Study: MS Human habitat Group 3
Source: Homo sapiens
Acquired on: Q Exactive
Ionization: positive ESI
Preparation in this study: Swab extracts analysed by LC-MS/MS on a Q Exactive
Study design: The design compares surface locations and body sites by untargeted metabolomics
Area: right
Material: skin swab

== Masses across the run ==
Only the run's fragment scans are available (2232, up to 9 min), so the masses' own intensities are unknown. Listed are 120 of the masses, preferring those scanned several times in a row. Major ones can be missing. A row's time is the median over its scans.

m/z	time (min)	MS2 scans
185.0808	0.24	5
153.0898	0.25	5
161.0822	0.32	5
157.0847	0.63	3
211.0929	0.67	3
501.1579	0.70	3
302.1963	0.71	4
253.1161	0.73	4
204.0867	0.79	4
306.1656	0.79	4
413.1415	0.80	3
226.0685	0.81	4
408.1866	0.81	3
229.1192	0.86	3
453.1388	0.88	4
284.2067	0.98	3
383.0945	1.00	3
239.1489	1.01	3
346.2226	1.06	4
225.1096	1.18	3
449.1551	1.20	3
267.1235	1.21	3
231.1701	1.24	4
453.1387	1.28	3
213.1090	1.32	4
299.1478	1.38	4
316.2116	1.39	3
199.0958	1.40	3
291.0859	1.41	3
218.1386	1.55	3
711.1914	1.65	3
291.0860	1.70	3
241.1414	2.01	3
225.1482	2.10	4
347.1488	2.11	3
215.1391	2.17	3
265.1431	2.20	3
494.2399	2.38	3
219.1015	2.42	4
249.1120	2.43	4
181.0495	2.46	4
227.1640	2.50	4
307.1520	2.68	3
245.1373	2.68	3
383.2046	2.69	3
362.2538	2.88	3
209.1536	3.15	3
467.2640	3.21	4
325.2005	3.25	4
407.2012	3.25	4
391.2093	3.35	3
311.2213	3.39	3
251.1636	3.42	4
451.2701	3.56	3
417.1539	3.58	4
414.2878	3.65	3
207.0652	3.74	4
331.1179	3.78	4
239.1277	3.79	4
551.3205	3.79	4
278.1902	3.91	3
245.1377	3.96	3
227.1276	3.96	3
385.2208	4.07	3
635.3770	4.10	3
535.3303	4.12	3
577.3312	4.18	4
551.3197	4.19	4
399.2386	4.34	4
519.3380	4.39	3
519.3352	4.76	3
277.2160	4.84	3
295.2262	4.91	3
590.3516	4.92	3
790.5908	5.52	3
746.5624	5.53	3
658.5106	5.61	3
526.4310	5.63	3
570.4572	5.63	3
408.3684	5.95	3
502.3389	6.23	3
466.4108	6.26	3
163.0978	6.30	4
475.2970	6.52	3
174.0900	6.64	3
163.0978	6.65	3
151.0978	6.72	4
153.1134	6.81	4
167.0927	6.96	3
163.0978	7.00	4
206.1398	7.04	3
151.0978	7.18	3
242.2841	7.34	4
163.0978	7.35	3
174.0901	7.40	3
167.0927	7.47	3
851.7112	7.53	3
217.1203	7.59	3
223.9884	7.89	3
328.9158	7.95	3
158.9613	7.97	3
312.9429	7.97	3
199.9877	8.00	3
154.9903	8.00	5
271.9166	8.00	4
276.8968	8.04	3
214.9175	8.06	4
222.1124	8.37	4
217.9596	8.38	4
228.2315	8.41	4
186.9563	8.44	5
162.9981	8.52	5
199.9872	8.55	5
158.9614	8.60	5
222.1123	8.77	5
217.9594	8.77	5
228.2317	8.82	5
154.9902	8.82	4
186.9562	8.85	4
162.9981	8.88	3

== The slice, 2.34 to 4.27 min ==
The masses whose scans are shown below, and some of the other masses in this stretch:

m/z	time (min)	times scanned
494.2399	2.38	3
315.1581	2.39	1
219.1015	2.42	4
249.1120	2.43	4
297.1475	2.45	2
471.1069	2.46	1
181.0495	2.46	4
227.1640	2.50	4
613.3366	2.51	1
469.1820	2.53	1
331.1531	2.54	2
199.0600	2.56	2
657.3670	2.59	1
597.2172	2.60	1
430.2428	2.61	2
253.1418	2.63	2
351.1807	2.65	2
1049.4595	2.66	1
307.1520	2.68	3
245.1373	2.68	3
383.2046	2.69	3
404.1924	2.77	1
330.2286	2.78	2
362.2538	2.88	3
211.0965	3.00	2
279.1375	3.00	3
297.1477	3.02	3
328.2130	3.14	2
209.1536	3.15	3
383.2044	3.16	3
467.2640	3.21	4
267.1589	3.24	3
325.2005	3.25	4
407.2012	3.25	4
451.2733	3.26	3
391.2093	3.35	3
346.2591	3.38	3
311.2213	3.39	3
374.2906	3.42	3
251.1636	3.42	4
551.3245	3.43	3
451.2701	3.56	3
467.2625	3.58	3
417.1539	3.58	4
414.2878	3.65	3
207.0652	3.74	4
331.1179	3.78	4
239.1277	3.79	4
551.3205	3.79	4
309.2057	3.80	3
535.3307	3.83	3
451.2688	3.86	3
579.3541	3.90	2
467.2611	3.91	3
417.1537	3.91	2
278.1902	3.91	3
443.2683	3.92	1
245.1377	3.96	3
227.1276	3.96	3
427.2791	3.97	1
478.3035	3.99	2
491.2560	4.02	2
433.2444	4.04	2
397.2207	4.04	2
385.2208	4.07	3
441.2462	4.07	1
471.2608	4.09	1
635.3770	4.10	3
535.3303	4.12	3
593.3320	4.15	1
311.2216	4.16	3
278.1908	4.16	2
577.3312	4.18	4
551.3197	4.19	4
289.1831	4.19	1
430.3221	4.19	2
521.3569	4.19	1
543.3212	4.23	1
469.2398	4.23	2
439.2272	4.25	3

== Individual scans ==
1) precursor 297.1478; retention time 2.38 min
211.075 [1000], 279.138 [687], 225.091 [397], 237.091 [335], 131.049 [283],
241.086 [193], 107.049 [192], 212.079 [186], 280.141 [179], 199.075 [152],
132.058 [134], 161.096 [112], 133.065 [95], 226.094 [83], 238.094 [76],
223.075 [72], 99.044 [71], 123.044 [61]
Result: Ion formula C19H21O3+; adduct and structure open.
Assigned peaks: 99.044 = C5H7O2+ | 107.049 = C7H7O+ | 123.044 = C7H7O2+ | 131.049 = C9H7O+ | 132.058 = C9H8O+• | 133.065 = C9H9O+ | 161.096 = C11H13O+ | 199.075 = C13H11O2+ | 211.075 = C14H11O2+ | 223.075 = C15H11O2+ | 225.091 = C15H13O2+ | 237.091 = C16H13O2+ | 241.086 = C15H13O3+ | 279.138 = C19H19O2+

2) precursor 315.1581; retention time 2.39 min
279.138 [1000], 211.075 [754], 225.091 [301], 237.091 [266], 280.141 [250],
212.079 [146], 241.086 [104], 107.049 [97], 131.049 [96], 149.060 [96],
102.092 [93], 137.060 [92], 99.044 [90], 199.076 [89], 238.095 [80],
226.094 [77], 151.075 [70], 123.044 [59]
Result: [M+H]+ of C19H22O4; a weak lead is Oc1ccc2cc1Oc1ccc(cc1)CCC(O)CC(O)CC2 or something close to it.
Structure candidates for C19H22O4 [M+H]+, most likely first: 32% Oc1ccc2cc1Oc1ccc(cc1)CCC(O)CC(O)CC2 | 4% Oc1ccc2cc1Oc1ccc(cc1)CCCCC(O)C(O)C2 (in silico) | 4% Oc1ccc2cc1Oc1ccc(cc1)C(O)CCCC(O)CC2 | 3% Oc1ccc2cc1Oc1ccc(cc1)C(O)CC(O)CCCC2 | 57% something else
Assigned peaks: 99.044 = C5H7O2+ | 107.049 = C7H7O+ | 123.044 = C7H7O2+ | 131.049 = C9H7O+ | 137.060 = C8H9O2+ | 149.060 = C9H9O2+ | 151.075 = C9H11O2+ | 199.076 = C13H11O2+ | 211.075 = C14H11O2+ | 225.091 = C15H13O2+ | 237.091 = C16H13O2+ | 241.086 = C15H13O3+ | 279.138 = C19H19O2+

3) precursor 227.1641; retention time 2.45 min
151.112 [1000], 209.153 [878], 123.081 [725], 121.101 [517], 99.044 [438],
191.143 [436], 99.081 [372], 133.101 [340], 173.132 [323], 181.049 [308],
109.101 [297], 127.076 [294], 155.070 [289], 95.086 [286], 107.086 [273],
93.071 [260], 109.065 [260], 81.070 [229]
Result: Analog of 7-methylidene-10-oxo-4-propan-2-ylundec-5-enoic acid (C=C(C=CC(CCC(=O)O)C(C)C)CCC(C)=O); mass difference -26.0157, -C2H2. (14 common, 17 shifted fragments) So [M+H]+ of C13H22O3. The formula is firmer than the structure.
Assigned peaks: 81.070 = C6H9+ | 95.086 = C7H11+ | 99.044 = C5H7O2+ | 107.086 = C8H11+ | 109.065 = C7H9O+ | 109.101 = C8H13+ | 127.076 = C7H11O2+ | 133.101 = C10H13+ | 151.112 = C10H15O+ | 173.132 = C13H17+ | 191.143 = C13H19O+ | 209.153 = C13H21O2+

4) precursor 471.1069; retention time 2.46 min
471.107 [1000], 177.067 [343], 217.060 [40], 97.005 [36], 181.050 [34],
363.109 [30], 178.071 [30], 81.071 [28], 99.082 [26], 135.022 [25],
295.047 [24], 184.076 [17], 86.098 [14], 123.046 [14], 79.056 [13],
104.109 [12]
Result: [M+Na]+ of C15H31O9P3; best candidate, uncertain: CCC1(COP(C)(=O)OCC2(CC)COP(C)(=O)OC2)COP(C)(=O)OC1. This ion alone may not settle the call.
Assigned peaks: 181.050 = C9H9O4+ | 217.060 = C7H15NaO4P+ | 295.047 = C8H18NaO6P2+ | 363.109 = C13H26NaO6P2+ | 471.107 = C15H31NaO9P3+ (precursor)

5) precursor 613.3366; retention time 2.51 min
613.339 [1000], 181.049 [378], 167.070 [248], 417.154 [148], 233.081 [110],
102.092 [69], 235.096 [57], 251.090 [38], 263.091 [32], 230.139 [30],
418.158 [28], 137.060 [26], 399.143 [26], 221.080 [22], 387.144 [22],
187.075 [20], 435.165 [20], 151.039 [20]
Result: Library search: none. Candidate ion formulas, none certain: C29H50N4O8P+ 0.09. Fragments with one fitting formula: 102.092 C5H12NO+.

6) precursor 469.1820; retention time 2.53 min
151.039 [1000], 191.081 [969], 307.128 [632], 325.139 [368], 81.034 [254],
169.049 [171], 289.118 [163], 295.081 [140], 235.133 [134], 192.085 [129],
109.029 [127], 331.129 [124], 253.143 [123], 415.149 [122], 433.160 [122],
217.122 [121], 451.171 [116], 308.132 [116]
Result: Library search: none. Candidate ion formulas, none certain: C21H29N2O10+ 0.70. If right, neutral C21H28N2O10, [M+H]+. If C21H29N2O10+: peaks explained: 451.171 C21H27N2O9+, 433.160 C21H25N2O8+, 415.149 C21H23N2O7+, 331.129 C17H19N2O5+, 325.139 C15H21N2O6+, 307.128 C15H19N2O5+, 295.081 C14H15O7+, 289.118 C15H17N2O4+, 253.143 C14H21O4+, 235.133 C14H19O3+, 217.122 C14H17O2+, 191.081 C10H11N2O2+, 169.049 C8H9O4+, 151.039 C8H7O3+, 109.029 C6H5O2+, 81.034 C5H5O+. Losses from the precursor: H2O to 451.171, C6H10O5 to 307.128, C6H12O6 to 289.118.

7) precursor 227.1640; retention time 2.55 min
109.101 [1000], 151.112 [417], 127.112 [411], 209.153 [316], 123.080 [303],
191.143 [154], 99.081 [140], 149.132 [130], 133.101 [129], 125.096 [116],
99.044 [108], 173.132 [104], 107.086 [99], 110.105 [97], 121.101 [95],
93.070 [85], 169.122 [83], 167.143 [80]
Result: Ion formula C13H23O3+; adduct and structure open.
Assigned peaks: 93.070 = C7H9+ | 99.044 = C5H7O2+ | 99.081 = C6H11O+ | 107.086 = C8H11+ | 109.101 = C8H13+ | 127.112 = C8H15O+ | 133.101 = C10H13+ | 149.132 = C11H17+ | 151.112 = C10H15O+ | 167.143 = C11H19O+ | 169.122 = C10H17O2+ | 173.132 = C13H17+ | 191.143 = C13H19O+ | 209.153 = C13H21O2+

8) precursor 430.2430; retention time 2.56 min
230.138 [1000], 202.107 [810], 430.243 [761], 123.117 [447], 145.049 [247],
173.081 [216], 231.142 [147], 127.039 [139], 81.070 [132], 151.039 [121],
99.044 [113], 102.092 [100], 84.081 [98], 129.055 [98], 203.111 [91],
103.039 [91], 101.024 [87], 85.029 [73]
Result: Likely formula C21H35NO8 ([M+H]+, ion C21H36NO8+).
Structure candidates for C21H35NO8 [M+H]+, most likely first: 20% CCOC(=O)CCC(=O)OCCN1C(C)(C)CC(OC(=O)CCC(=O)O)CC1(C)C (in silico) | 80% something else
Assigned peaks: 81.070 = C6H9+ | 84.081 = C5H10N+ | 85.029 = C4H5O2+ | 99.044 = C5H7O2+ | 101.024 = C4H5O3+ | 102.092 = C5H12NO+ | 103.039 = C4H7O3+ | 123.117 = C9H15+ | 127.039 = C6H7O3+ | 129.055 = C6H9O3+ | 145.049 = C6H9O4+ | 151.039 = C8H7O3+ | 173.081 = C8H13O4+ | 202.107 = C9H16NO4+ | 230.138 = C11H20NO4+ | 430.243 = C21H36NO8+ (precursor)

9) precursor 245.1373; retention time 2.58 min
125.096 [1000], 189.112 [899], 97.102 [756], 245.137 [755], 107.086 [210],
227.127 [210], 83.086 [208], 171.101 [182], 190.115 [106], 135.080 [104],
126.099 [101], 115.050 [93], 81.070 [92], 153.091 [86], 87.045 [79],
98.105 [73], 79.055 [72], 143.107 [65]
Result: Ion formula C12H21O5+; adduct and structure open.
Assigned peaks: 79.055 = C6H7+ | 81.070 = C6H9+ | 83.086 = C6H11+ | 87.045 = C4H7O2+ | 97.102 = C7H13+ | 107.086 = C8H11+ | 143.107 = C8H15O2+ | 153.091 = C9H13O2+ | 171.101 = C9H15O3+ | 189.112 = C9H17O4+ | 227.127 = C12H19O4+ | 245.137 = C12H21O5+ (precursor)

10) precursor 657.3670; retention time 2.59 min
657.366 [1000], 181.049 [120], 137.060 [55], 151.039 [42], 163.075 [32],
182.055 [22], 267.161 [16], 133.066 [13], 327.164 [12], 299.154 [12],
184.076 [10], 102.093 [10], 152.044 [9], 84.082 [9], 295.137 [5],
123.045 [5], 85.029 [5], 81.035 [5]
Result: [M+Na]+ of C28H58O15, probably HO-PEG14-OH, OCCOCCOCCOCCOCCOCCOCCOCCOCCOCCOCCOCCOCCOCCO. Likely class: Organooxygen compounds. This ion alone may not settle the call.
Assigned peaks: 85.029 = C4H5O2+ | 137.060 = C8H9O2+ | 151.039 = C8H7O3+ | 163.075 = C10H11O2+ | 181.049 = C9H9O4+ | 327.164 = C13H27O9+ | 657.366 = C28H58NaO15+ (precursor)

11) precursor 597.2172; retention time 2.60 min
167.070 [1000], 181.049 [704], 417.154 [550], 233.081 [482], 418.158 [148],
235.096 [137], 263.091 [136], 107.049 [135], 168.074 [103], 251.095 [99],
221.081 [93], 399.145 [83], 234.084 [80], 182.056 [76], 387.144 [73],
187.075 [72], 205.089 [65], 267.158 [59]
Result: [M+H]+ of C28H36O14; a weak lead is COc1cc(C(=O)C2COC(c3cc(OC)c(OC4OC(CO)C(O)C(O)C4O)c(OC)c3)C2CO)cc(OC)c1O or something close to it.
Assigned peaks: 107.049 = C7H7O+ | 167.070 = C9H11O3+ | 181.049 = C9H9O4+ | 187.075 = C12H11O2+ | 221.081 = C12H13O4+ | 233.081 = C13H13O4+ | 235.096 = C13H15O4+ | 263.091 = C14H15O5+ | 387.144 = C21H23O7+ | 399.145 = C22H23O7+ | 417.154 = C22H25O8+

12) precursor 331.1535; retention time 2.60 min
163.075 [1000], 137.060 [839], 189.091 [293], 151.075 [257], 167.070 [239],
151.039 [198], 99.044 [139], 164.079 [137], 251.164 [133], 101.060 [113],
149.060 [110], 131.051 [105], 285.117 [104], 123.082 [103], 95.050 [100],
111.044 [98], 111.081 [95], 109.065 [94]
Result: Likely formula C19H22O5 ([M+H]+, ion C19H23O5+).
Assigned peaks: 95.050 = C6H7O+ | 99.044 = C5H7O2+ | 101.060 = C5H9O2+ | 109.065 = C7H9O+ | 111.044 = C6H7O2+ | 111.081 = C7H11O+ | 137.060 = C8H9O2+ | 149.060 = C9H9O2+ | 151.039 = C8H7O3+ | 151.075 = C9H11O2+ | 163.075 = C10H11O2+ | 167.070 = C9H11O3+ | 189.091 = C12H13O2+

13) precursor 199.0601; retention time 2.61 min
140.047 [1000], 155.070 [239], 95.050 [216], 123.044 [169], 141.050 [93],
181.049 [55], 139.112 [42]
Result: Putatively Syringic acid (C9H10O5, [M+H]+): COc1cc(C(=O)O)cc(OC)c1O.
Assigned peaks: 95.050 = C6H7O+ | 123.044 = C7H7O2+ | 140.047 = C7H8O3+• | 155.070 = C8H11O3+ | 181.049 = C9H9O4+

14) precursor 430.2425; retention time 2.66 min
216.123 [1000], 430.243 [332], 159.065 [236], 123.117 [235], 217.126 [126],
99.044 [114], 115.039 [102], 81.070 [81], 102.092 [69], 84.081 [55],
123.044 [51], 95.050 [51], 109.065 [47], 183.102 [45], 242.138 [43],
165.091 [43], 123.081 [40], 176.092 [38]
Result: [M+H]+ of C21H35NO8, probably COC(=O)CCC(=O)OCCN1C(C)(C)CC(OC(=O)CCC(=O)OC)CC1(C)C.
Structure candidates for C21H35NO8 [M+H]+, most likely first: 75% COC(=O)CCC(=O)OCCN1C(C)(C)CC(OC(=O)CCC(=O)OC)CC1(C)C | 25% something else
Assigned peaks: 81.070 = C6H9+ | 84.081 = C5H10N+ tetrahydropyridinium (piperidine type) | 95.050 = C6H7O+ | 99.044 = C5H7O2+ | 102.092 = C5H12NO+ | 109.065 = C7H9O+ | 115.039 = C5H7O3+ | 123.044 = C7H7O2+ | 123.117 = C9H15+ | 159.065 = C7H11O4+ | 165.091 = C10H13O2+ | 183.102 = C10H15O3+ | 216.123 = C10H18NO4+ | 242.138 = C12H20NO4+ | 430.243 = C21H36NO8+ (precursor)

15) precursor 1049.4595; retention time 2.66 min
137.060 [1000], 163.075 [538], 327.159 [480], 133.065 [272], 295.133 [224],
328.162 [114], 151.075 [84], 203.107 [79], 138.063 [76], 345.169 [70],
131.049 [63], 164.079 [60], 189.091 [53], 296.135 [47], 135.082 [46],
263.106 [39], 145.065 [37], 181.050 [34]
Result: Ion formula probably C52H73O22+.
Assigned peaks: 131.049 = C9H7O+ | 133.065 = C9H9O+ | 137.060 = C8H9O2+ | 151.075 = C9H11O2+ | 163.075 = C10H11O2+ | 189.091 = C12H13O2+ | 203.107 = C13H15O2+ | 295.133 = C19H19O3+ | 327.159 = C20H23O4+ | 345.169 = C20H25O5+

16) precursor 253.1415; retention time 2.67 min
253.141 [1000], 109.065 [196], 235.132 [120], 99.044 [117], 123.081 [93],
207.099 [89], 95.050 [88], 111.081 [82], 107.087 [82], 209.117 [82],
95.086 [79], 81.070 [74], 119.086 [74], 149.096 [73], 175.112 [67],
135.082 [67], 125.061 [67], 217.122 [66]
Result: Ion formula probably C12H22NaO4+. The call may need more than this one scan.
Assigned peaks: 81.070 = C6H9+ | 95.050 = C6H7O+ | 95.086 = C7H11+ | 99.044 = C5H7O2+ | 109.065 = C7H9O+ | 111.081 = C7H11O+ | 119.086 = C9H11+ | 149.096 = C10H13O+ | 175.112 = C12H15O+ | 207.099 = C10H16NaO3+ | 253.141 = C12H22NaO4+ (precursor)

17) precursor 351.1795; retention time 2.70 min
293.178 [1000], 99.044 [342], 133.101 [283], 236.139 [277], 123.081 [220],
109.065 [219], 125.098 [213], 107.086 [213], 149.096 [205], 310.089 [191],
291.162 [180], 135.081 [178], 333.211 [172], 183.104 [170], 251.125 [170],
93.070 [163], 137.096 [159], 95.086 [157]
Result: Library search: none. Formula: undetermined. Fragments with one fitting formula: 149.096 C10H13O+, 137.096 C9H13O+, 133.101 C10H13+, 109.065 C7H9O+, 107.086 C8H11+, 99.044 C5H7O2+, 95.086 C7H11+, 93.070 C7H9+.

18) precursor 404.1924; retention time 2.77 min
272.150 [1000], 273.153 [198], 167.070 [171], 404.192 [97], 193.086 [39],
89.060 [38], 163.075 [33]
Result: Likely formula C19H25N5O5 ([M+H]+, ion C19H26N5O5+).
Structure candidates for C19H25N5O5 [M+H]+, most likely first: 18% CCCCCC(=O)Cc1cnc2c3ncn(C4OC(CO)C(O)C4O)c3ncn12 (in silico) | 3% Nc1nc(C#CCCCC2(O)CCC2)nc2c1ncn2C1OC(CO)C(O)C1O | 79% something else
Assigned peaks: 167.070 = C9H11O3+ | 272.150 = C14H18N5O+ | 404.192 = C19H26N5O5+ (precursor)

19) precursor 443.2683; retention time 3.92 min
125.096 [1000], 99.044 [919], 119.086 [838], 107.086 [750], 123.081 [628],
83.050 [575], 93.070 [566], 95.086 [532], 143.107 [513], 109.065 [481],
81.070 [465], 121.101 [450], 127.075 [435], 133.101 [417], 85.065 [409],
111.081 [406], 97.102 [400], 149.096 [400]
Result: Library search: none. Candidate ion formulas, none certain: C29H35N2O2+ 0.37. Fragments with one fitting formula: 143.107 C8H15O2+, 133.101 C10H13+, 127.075 C7H11O2+, 119.086 C9H11+, 111.081 C7H11O+, 109.065 C7H9O+, 107.086 C8H11+, 99.044 C5H7O2+, 97.102 C7H13+, 95.086 C7H11+, 93.070 C7H9+, 85.065 C5H9O+, 83.050 C5H7O+, 81.070 C6H9+.

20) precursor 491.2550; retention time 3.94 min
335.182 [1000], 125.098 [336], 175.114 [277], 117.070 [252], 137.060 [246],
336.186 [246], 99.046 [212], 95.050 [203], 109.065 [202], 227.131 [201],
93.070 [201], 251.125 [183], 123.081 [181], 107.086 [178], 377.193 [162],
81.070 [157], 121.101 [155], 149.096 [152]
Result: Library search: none. Formula: undetermined. Fragments with one fitting formula: 149.096 C10H13O+, 117.070 C9H9+, 109.065 C7H9O+, 107.086 C8H11+, 95.050 C6H7O+, 93.070 C7H9+, 81.070 C6H9+.

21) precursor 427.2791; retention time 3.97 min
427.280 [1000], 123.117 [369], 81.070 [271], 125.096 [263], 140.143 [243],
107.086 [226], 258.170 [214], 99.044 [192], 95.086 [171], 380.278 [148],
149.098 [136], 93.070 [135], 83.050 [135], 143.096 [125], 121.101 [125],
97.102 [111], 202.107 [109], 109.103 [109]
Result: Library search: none. Candidate ion formulas, none certain: C22H39N2O6+ 0.11. Fragments with one fitting formula: 140.143 C9H18N+, 123.117 C9H15+, 107.086 C8H11+, 99.044 C5H7O2+, 97.102 C7H13+, 95.086 C7H11+, 93.070 C7H9+, 83.050 C5H7O+, 81.070 C6H9+.

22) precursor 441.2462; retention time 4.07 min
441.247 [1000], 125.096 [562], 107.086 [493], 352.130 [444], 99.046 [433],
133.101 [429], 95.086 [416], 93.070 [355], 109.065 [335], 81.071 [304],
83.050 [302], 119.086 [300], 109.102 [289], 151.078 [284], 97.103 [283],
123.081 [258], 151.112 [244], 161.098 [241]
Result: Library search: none. Formula: undetermined. Fragments with one fitting formula: 151.112 C10H15O+, 133.101 C10H13+, 119.086 C9H11+, 109.102 C8H13+, 109.065 C7H9O+, 107.086 C8H11+, 95.086 C7H11+, 93.070 C7H9+, 83.050 C5H7O+, 81.071 C6H9+.

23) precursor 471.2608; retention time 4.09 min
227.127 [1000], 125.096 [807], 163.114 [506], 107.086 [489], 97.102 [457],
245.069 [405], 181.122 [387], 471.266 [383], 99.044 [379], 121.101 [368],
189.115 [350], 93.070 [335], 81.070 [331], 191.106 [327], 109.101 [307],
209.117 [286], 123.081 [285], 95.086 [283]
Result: Likely formula C24H38O9 ([M+H]+, ion C24H39O9+).
Assigned peaks: 81.070 = C6H9+ | 93.070 = C7H9+ | 95.086 = C7H11+ | 97.102 = C7H13+ | 99.044 = C5H7O2+ | 107.086 = C8H11+ | 109.101 = C8H13+ | 181.122 = C11H17O2+ | 191.106 = C12H15O2+ | 209.117 = C12H17O3+ | 227.127 = C12H19O4+

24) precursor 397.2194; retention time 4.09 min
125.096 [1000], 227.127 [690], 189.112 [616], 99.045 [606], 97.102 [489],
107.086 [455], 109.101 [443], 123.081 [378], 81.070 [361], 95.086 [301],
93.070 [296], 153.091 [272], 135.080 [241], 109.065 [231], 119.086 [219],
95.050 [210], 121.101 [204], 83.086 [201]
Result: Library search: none. Candidate ion formulas, none certain: C19H34NaO7+ 0.20. Fragments with one fitting formula: 119.086 C9H11+, 109.101 C8H13+, 109.065 C7H9O+, 107.086 C8H11+, 99.045 C5H7O2+, 97.102 C7H13+, 95.086 C7H11+, 95.050 C6H7O+, 93.070 C7H9+, 83.086 C6H11+, 81.070 C6H9+.

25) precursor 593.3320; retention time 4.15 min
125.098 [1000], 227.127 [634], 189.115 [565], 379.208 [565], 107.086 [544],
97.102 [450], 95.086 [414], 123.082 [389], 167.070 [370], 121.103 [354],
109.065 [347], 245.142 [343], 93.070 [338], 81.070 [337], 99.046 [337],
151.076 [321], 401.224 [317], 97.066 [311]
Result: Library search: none. Formula: undetermined. Fragments with one fitting formula: 109.065 C7H9O+, 107.086 C8H11+, 97.102 C7H13+, 95.086 C7H11+, 93.070 C7H9+, 81.070 C6H9+.

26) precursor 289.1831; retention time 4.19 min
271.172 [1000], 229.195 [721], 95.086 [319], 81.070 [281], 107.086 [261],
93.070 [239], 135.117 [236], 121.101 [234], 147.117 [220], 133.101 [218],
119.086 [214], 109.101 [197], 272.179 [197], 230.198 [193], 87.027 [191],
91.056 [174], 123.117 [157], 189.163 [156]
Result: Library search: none. Formula: undetermined. Losses from the precursor: H2O to 271.172. Fragments with one fitting formula: 123.117 C9H15+, 109.101 C8H13+, 95.086 C7H11+, 81.070 C6H9+.

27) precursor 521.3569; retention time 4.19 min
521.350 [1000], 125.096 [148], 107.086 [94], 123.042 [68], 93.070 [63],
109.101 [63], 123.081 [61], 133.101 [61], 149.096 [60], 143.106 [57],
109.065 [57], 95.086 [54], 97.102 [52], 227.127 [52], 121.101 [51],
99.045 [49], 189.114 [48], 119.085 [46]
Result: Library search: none. Formula: undetermined. Fragments with one fitting formula: 149.096 C10H13O+, 133.101 C10H13+, 119.085 C9H11+, 109.101 C8H13+, 109.065 C7H9O+, 107.086 C8H11+, 99.045 C5H7O2+, 97.102 C7H13+, 95.086 C7H11+, 93.070 C7H9+.

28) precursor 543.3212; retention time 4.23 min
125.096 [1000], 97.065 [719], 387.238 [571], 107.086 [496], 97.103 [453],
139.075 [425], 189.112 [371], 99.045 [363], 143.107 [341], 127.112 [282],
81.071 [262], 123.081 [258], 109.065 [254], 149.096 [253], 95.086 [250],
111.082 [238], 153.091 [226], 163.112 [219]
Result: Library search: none. Formula: undetermined. Fragments with one fitting formula: 163.112 C11H15O+, 149.096 C10H13O+, 143.107 C8H15O2+, 127.112 C8H15O+, 109.065 C7H9O+, 107.086 C8H11+, 99.045 C5H7O2+, 97.065 C6H9O+, 95.086 C7H11+, 81.071 C6H9+.

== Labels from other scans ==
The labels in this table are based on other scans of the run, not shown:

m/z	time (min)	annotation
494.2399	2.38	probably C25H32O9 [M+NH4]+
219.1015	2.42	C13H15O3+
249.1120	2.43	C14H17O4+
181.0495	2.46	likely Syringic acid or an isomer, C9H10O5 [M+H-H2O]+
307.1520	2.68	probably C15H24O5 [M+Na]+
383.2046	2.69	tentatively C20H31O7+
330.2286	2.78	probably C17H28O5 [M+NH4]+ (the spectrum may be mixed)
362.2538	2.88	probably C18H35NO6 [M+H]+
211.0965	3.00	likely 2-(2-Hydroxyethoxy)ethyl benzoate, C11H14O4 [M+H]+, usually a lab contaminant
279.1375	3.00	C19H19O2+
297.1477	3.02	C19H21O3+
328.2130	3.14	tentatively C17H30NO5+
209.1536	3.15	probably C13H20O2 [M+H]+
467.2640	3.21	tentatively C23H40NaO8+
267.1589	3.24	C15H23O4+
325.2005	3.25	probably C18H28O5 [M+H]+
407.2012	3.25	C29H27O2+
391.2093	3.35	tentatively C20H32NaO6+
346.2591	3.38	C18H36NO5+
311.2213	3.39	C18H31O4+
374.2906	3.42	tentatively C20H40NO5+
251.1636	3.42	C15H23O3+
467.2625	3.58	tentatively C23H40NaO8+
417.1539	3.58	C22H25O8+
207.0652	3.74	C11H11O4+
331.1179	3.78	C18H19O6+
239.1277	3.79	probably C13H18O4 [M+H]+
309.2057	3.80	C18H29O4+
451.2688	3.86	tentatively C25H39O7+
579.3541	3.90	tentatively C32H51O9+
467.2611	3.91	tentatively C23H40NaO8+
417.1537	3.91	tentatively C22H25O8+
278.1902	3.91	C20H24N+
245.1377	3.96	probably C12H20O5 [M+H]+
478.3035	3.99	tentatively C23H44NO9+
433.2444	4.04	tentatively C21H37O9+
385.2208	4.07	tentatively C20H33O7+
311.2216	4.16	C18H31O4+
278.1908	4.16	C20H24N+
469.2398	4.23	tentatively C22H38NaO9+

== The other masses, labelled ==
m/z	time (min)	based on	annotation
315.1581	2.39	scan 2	tentatively Oc1ccc2cc1Oc1ccc(cc1)CCC(O)CC(O)CC2 or an isomer, C19H22O4 [M+H]+
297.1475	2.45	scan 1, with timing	probably [M+H-H2O]+ of the molecule that gives 315.1581 (tentatively Oc1ccc2cc1Oc1ccc(cc1)CCC(O)CC(O)CC2 or an isomer)
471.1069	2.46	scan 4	tentatively CCC1(COP(C)(=O)OCC2(CC)COP(C)(=O)OC2)COP(C)(=O)OC1, C15H31O9P3 [M+Na]+, usually a lab contaminant
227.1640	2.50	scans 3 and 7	probably C13H22O3 [M+H]+
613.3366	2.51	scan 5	unknown
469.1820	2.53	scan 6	unknown
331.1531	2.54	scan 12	probably C19H22O5 [M+H]+
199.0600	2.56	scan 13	putatively Syringic acid, C9H10O5 [M+H]+
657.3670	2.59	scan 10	likely HO-PEG14-OH, C28H58O15 [M+Na]+, usually a lab contaminant
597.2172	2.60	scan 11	tentatively COc1cc(C(=O)C2COC(c3cc(OC)c(OC4OC(CO)C(O)C(O)C4O)c(OC)c3)C2CO)cc(OC)c1O or an isomer, C28H36O14 [M+H]+
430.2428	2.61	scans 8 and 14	likely COC(=O)CCC(=O)OCCN1C(C)(C)CC(OC(=O)CCC(=O)OC)CC1(C)C, C21H35NO8 [M+H]+, usually a lab contaminant
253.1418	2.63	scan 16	tentatively C12H22NaO4+
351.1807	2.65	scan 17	unknown
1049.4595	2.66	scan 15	tentatively C52H73O22+
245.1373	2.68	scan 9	C12H21O5+
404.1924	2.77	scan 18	probably C19H25N5O5 [M+H]+
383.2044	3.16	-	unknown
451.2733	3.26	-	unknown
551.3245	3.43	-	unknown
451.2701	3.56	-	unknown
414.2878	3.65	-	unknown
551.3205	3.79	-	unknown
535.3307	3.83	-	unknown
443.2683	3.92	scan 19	unknown
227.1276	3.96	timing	probably [M+H-H2O]+ of the molecule that gives 245.1377 (C12H20O5)
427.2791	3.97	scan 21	unknown
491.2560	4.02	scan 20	unknown
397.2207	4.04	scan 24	unknown
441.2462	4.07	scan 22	unknown
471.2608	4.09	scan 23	probably C24H38O9 [M+H]+
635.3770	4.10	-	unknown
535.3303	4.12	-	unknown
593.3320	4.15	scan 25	unknown
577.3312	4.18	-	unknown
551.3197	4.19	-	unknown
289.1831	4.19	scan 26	unknown
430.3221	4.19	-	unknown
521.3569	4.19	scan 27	unknown
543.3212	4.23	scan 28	unknown
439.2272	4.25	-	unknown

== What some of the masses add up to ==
- At 2.39 min, 2 masses probably come from one molecule, tentatively Oc1ccc2cc1Oc1ccc(cc1)CCC(O)CC(O)CC2 or an isomer (C19H22O4): 315.1581 [M+H]+ and 297.1475 [M+H-H2O]+.
- At 3.96 min, 2 masses probably come from one molecule, C12H20O5: 245.1377 [M+H]+ and 227.1276 [M+H-H2O]+.